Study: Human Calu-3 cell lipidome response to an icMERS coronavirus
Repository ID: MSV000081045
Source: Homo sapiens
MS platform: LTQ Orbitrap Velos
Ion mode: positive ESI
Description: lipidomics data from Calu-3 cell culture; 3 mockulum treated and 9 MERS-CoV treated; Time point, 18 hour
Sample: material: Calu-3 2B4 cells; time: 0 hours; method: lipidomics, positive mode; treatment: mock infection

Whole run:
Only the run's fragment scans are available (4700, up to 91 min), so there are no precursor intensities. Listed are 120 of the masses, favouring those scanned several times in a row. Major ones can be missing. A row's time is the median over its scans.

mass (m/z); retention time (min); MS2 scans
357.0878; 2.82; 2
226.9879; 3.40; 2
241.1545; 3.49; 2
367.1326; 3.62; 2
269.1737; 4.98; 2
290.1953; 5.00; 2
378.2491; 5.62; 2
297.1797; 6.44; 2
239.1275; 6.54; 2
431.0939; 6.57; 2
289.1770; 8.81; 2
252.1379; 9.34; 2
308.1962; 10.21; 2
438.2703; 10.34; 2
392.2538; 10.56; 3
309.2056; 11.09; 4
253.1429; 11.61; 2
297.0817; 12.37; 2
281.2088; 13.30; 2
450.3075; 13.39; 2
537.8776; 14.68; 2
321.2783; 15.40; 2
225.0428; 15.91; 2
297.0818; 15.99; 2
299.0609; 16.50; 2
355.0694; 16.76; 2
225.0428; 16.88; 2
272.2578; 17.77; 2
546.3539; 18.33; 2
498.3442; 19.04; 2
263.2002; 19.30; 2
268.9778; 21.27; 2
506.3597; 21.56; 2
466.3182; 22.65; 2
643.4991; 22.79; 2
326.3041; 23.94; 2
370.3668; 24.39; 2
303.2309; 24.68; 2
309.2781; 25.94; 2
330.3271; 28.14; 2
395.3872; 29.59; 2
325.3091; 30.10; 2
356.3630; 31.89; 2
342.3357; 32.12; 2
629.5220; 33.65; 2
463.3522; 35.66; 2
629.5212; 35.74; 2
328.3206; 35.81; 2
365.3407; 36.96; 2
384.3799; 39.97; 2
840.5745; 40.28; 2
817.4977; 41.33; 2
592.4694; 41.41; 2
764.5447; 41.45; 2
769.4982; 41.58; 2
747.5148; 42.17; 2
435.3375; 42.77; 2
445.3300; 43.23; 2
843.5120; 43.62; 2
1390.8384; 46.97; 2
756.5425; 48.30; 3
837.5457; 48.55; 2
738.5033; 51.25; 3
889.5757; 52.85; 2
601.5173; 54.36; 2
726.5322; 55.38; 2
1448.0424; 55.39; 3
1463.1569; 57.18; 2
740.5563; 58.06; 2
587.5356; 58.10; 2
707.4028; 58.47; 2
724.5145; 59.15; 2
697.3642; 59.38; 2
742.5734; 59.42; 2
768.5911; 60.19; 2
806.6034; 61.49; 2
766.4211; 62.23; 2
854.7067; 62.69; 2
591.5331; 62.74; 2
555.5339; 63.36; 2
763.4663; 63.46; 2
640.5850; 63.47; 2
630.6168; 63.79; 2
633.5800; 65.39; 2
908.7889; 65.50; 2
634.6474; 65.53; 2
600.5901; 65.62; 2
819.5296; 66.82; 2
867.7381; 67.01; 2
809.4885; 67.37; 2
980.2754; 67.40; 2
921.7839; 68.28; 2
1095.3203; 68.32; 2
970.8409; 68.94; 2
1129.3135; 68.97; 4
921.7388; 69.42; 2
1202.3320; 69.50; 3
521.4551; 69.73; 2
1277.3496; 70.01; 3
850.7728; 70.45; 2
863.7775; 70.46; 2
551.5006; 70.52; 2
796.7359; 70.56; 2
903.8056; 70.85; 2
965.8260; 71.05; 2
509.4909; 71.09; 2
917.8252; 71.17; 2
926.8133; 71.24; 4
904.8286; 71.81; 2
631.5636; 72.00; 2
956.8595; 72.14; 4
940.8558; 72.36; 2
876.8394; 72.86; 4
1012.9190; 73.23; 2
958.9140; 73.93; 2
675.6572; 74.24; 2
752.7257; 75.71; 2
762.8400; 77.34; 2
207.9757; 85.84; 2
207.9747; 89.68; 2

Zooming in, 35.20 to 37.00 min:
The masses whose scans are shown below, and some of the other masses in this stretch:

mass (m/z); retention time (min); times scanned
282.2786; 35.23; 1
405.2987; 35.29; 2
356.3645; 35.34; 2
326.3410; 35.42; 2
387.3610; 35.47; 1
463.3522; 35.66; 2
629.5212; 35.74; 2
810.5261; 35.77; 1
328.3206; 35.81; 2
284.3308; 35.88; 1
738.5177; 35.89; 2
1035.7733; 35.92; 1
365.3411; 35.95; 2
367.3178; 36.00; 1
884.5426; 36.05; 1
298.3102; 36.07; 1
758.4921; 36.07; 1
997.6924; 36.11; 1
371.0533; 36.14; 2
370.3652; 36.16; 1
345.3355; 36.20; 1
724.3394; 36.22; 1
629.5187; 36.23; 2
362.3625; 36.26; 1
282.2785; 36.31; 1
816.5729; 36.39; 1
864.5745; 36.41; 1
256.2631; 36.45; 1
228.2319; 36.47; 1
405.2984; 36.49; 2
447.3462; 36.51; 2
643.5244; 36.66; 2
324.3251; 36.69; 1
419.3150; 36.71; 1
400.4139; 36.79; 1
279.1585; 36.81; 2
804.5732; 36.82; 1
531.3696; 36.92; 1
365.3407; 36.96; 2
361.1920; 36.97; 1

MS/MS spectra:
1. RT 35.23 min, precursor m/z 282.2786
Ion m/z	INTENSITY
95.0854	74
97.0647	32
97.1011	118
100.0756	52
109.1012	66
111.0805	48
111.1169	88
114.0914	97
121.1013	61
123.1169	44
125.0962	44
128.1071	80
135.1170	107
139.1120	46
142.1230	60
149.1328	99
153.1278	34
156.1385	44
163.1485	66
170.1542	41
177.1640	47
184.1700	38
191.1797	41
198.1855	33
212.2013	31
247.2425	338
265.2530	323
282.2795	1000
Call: [M+H]+ of FA 18:1 amide, C18H35NO; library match, given at the level the spectrum supports.
Peak assignments:
  282.2795 C18H36NO+ precursor
  265.2530 C18H33O+ loss of NH3
  247.2425 C18H31+ loss of H2O + NH3
  212.2013 C13H26NO+ loss of C5H10
  198.1855 C12H24NO+ loss of C6H12
  184.1700 C11H22NO+ loss of C7H14
  170.1542 C10H20NO+
  156.1385 C9H18NO+
  153.1278 C10H17O+
  149.1328 C11H17+
  142.1230 C8H16NO+
  139.1120 C9H15O+
  135.1170 C10H15+
  128.1071 C7H14NO+
  125.0962 C8H13O+
  123.1169 C9H15+
  121.1013 C9H13+
  114.0914 C6H12NO+
  111.1169 C8H15+
  111.0805 C7H11O+
  109.1012 C8H13+
  100.0756 C5H10NO+
  97.1011 C7H13+
  97.0647 C6H9O+
  95.0854 C7H11+

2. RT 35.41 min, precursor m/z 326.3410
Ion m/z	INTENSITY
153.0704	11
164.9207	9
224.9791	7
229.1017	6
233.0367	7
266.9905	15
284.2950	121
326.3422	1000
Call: The ion is C21H44NO+. Estimated probability 0.96.
Peak assignments:
  326.3422 C21H44NO+ precursor
  284.2950 C18H38NO+ loss of C3H6
Chance of each structure for C21H43NO [M+H]+:
  0.11 N-propan-2-yloctadecanamide, CCCCCCCCCCCCCCCCCC(=O)NC(C)C
  0.04 16-methyl-N-propan-2-ylheptadecanamide, CC(C)CCCCCCCCCCCCCCC(=O)NC(C)C
  0.85 not listed

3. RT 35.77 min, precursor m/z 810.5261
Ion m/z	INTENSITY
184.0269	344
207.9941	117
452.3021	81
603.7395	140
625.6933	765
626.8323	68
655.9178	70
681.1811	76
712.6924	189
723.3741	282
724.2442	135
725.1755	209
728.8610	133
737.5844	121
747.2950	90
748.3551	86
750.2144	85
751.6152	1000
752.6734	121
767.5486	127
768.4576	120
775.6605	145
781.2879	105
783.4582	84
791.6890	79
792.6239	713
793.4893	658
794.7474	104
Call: Best ion formula, uncertain: C44H77NO10P+. This scan alone may not settle the call. Much of the strong signal is not assigned to this ion.

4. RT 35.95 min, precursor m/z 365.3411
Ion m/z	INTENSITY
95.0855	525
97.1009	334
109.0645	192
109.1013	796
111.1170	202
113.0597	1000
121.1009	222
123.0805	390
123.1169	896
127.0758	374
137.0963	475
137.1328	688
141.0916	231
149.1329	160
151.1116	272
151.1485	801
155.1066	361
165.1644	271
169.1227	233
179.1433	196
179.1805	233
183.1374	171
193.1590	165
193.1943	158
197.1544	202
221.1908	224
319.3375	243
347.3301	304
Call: The ion is C24H45O2+. Estimated probability 0.96.
Peak assignments:
  347.3301 C24H43O+ loss of H2O
  319.3375 C23H43+ loss of CH2O2
  221.1908 C15H25O+
  197.1544 C12H21O2+
  193.1943 C14H25+
  193.1590 C13H21O+
  183.1374 C11H19O2+
  179.1805 C13H23+
  179.1433 C12H19O+
  169.1227 C10H17O2+
  165.1644 C12H21+
  155.1066 C9H15O2+
  151.1485 C11H19+
  151.1116 C10H15O+
  149.1329 C11H17+
  141.0916 C8H13O2+
  137.1328 C10H17+
  137.0963 C9H13O+
  127.0758 C7H11O2+
  123.1169 C9H15+
  123.0805 C8H11O+
  121.1009 C9H13+
  113.0597 C6H9O2+
  111.1170 C8H15+
  109.1013 C8H13+
  109.0645 C7H9O+
  97.1009 C7H13+
  95.0855 C7H11+

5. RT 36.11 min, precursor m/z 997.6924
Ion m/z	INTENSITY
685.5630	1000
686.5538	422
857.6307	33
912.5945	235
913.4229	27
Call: Best ion formula, uncertain: C57H98NaO12+.
Peak assignments:
  912.5945 C51H85NaO12+•
  685.5630 C40H77O8+

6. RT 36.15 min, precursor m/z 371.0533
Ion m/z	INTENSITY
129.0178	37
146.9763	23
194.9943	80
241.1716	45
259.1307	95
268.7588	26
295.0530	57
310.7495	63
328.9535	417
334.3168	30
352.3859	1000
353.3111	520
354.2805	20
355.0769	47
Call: Likely metal adduct ion. This scan alone may not settle the call. Estimated probability 0.76.

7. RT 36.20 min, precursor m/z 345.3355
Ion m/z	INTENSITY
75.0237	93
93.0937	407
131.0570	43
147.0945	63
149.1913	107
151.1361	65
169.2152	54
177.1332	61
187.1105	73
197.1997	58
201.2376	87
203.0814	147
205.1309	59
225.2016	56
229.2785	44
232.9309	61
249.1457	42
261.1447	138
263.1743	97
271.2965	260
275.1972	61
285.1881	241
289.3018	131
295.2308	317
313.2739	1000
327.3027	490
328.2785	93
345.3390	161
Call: Best ion formula, uncertain: C21H45O3+. This scan alone may not settle the call. Much of the strong signal is not assigned to this ion.

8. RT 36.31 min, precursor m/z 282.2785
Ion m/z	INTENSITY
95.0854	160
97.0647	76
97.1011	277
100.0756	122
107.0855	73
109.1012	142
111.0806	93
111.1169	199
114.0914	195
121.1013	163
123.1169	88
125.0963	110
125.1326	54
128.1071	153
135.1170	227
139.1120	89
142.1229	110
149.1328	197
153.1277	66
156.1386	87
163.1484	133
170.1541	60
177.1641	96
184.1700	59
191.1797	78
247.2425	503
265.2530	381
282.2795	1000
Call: [M+H]+ of FA 18:1 amide, C18H35NO; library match, given at the level the spectrum supports. The chain is known only by its carbons and double bonds.
Peak assignments:
  282.2795 C18H36NO+ precursor
  265.2530 C18H33O+ loss of NH3
  247.2425 C18H31+ loss of H2O + NH3
  184.1700 C11H22NO+ loss of C7H14
  170.1541 C10H20NO+
  156.1386 C9H18NO+
  153.1277 C10H17O+
  149.1328 C11H17+
  142.1229 C8H16NO+
  139.1120 C9H15O+
  135.1170 C10H15+
  128.1071 C7H14NO+
  125.1326 C9H17+
  125.0963 C8H13O+
  123.1169 C9H15+
  121.1013 C9H13+
  114.0914 C6H12NO+
  111.1169 C8H15+
  111.0806 C7H11O+
  109.1012 C8H13+
  107.0855 C8H11+
  100.0756 C5H10NO+
  97.1011 C7H13+
  97.0647 C6H9O+
  95.0854 C7H11+

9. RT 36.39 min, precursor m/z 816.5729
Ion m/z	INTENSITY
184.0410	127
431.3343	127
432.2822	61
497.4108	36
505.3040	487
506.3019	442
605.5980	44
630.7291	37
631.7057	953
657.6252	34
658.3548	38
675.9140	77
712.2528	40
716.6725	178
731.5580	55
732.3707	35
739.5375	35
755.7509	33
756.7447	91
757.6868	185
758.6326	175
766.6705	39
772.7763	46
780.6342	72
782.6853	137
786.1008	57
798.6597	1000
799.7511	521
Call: Best ion formula, uncertain: C44H83NO10P+. This scan alone may not settle the call. Much of the strong signal is not assigned to this ion.

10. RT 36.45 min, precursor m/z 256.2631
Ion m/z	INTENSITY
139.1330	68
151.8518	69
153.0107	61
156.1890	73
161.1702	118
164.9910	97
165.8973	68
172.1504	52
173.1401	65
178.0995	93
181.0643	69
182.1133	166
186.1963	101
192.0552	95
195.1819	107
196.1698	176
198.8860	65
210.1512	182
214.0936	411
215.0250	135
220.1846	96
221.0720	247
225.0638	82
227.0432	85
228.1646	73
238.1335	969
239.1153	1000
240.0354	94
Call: Best ion formula, uncertain: C16H34NO+. Much of the strong signal is not assigned to this ion.

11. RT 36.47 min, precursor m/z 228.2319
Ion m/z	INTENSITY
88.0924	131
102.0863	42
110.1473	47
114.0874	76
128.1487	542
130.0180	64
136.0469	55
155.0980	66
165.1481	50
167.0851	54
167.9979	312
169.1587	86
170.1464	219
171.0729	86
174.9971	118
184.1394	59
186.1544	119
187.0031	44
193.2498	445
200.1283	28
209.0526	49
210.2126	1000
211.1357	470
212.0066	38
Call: Best ion formula, uncertain: C14H30NO+. This scan alone may not settle the call. Much of the strong signal is not assigned to this ion.

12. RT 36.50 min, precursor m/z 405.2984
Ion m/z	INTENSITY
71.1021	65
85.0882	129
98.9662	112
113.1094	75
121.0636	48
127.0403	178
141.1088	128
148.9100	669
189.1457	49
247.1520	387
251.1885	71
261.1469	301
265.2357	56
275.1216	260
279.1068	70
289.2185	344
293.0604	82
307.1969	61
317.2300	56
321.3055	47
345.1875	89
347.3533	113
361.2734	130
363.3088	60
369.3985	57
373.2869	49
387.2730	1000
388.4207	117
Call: Best ion formula, uncertain: C25H41O4+. This scan alone may not settle the call. Much of the strong signal is not assigned to this ion.

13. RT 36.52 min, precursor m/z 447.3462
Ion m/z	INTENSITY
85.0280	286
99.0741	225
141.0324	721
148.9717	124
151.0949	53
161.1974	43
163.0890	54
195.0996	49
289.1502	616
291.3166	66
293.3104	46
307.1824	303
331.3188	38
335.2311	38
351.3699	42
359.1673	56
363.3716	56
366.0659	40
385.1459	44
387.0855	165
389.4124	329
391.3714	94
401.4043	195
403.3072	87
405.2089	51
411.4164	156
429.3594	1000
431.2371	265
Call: Best ion formula, uncertain: C28H47O4+. Much of the strong signal is not assigned to this ion.

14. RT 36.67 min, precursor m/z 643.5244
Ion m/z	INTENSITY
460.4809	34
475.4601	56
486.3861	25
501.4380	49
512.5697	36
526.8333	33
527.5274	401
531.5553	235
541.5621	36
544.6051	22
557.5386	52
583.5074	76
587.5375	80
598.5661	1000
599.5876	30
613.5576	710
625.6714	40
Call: Likely inorganic or metal-containing ion. Estimated probability 0.80.

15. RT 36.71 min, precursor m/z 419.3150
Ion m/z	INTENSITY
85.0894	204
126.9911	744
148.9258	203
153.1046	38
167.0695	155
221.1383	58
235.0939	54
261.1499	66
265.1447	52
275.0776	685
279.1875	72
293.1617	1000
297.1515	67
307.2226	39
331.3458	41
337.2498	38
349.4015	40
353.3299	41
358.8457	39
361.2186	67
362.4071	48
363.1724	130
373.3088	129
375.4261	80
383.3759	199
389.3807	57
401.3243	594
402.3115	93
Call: The ion is C26H43O4+. This scan alone may not settle the call. Much of the strong signal is not assigned to this ion.

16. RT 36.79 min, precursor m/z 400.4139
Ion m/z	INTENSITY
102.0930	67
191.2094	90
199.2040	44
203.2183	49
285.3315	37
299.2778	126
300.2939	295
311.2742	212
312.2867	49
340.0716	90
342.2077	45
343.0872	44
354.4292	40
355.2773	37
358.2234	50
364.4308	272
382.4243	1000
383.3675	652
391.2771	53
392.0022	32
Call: Best ion formula, uncertain: C25H54NO2+. This scan alone may not settle the call.

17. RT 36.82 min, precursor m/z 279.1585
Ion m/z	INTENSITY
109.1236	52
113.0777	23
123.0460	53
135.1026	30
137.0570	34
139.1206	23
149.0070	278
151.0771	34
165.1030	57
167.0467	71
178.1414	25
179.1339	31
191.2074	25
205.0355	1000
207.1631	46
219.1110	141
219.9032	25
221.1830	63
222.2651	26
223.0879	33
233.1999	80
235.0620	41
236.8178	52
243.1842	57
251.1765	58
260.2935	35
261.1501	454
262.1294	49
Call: Best ion formula, uncertain: C16H23O4+. Much of the strong signal is not assigned to this ion.

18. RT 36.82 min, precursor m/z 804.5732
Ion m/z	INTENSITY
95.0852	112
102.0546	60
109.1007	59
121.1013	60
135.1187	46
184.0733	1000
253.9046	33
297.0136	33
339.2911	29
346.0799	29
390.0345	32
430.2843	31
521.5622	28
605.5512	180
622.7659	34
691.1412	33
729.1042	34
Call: Best ion formula, uncertain: C43H83NO10P+. Estimated probability 0.54.
Peak assignments:
  605.5512 C39H73O4+
  184.0733 C5H15NO4P+
  121.1013 C9H13+
  109.1007 C8H13+
  102.0546 C4H8NO2+
  95.0852 C7H11+

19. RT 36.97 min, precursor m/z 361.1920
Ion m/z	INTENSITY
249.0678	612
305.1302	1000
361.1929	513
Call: Best ion formula, uncertain: C21H30O3P+. Estimated probability 0.63.
Peak assignments:
  361.1929 C21H30O3P+ precursor
  305.1302 C17H22O3P+ loss of C4H8
  249.0678 C13H14O3P+
Chance of each structure for C21H29O3P [M+H]+:
  0.19 CC(C)(C)c1ccc(OP(C)(=O)Oc2ccc(C(C)(C)C)cc2)cc1
  0.03 CC(C)(C)c1ccccc1OP(C)(=O)Oc1ccccc1C(C)(C)C (in silico)
  0.78 not listed

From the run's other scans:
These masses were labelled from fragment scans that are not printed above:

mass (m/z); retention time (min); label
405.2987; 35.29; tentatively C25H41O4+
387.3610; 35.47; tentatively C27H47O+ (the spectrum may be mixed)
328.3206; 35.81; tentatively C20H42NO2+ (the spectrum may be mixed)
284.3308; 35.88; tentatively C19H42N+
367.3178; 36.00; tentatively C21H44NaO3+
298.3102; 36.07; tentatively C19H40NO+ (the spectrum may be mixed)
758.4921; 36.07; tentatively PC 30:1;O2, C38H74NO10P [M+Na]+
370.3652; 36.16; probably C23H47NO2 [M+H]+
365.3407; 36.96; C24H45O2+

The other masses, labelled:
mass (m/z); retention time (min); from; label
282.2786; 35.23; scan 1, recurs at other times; putatively FA 18:1 amide, C18H35NO [M+H]+, usually a lab contaminant (perhaps background, or a peak's tail)
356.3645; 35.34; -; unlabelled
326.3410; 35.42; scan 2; C21H44NO+
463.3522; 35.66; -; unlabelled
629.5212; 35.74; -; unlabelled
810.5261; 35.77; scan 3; tentatively C44H77NO10P+ (the spectrum may be mixed)
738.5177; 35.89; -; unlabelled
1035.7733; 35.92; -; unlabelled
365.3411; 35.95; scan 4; C24H45O2+
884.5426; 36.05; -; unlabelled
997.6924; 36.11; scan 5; tentatively C57H98NaO12+
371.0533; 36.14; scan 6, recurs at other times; probably a metal adduct ion (perhaps background, or a peak's tail)
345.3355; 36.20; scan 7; tentatively C21H45O3+ (the spectrum may be mixed)
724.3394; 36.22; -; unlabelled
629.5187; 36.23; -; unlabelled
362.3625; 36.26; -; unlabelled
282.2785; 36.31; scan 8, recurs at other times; putatively FA 18:1 amide, C18H35NO [M+H]+, usually a lab contaminant (perhaps background, or a peak's tail)
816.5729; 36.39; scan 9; tentatively C44H83NO10P+ (the spectrum may be mixed)
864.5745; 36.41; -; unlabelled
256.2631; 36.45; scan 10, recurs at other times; tentatively C16H34NO+ (the spectrum may be mixed) (perhaps background, or a peak's tail)
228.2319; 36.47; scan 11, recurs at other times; tentatively C14H30NO+ (the spectrum may be mixed) (perhaps background, or a peak's tail)
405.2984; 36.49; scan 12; tentatively C25H41O4+ (the spectrum may be mixed)
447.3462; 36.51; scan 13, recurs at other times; tentatively C28H47O4+ (the spectrum may be mixed) (perhaps background, or a peak's tail)
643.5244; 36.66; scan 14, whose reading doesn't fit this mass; unlabelled
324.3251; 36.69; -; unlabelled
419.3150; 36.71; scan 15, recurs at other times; probably C26H43O4+ (the spectrum may be mixed) (perhaps background, or a peak's tail)
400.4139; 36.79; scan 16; tentatively C25H54NO2+
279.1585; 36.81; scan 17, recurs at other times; tentatively C16H23O4+ (the spectrum may be mixed) (perhaps background, or a peak's tail)
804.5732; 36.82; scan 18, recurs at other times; tentatively C43H83NO10P+ (perhaps background, or a peak's tail)
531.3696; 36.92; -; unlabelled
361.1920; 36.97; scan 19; tentatively C21H30O3P+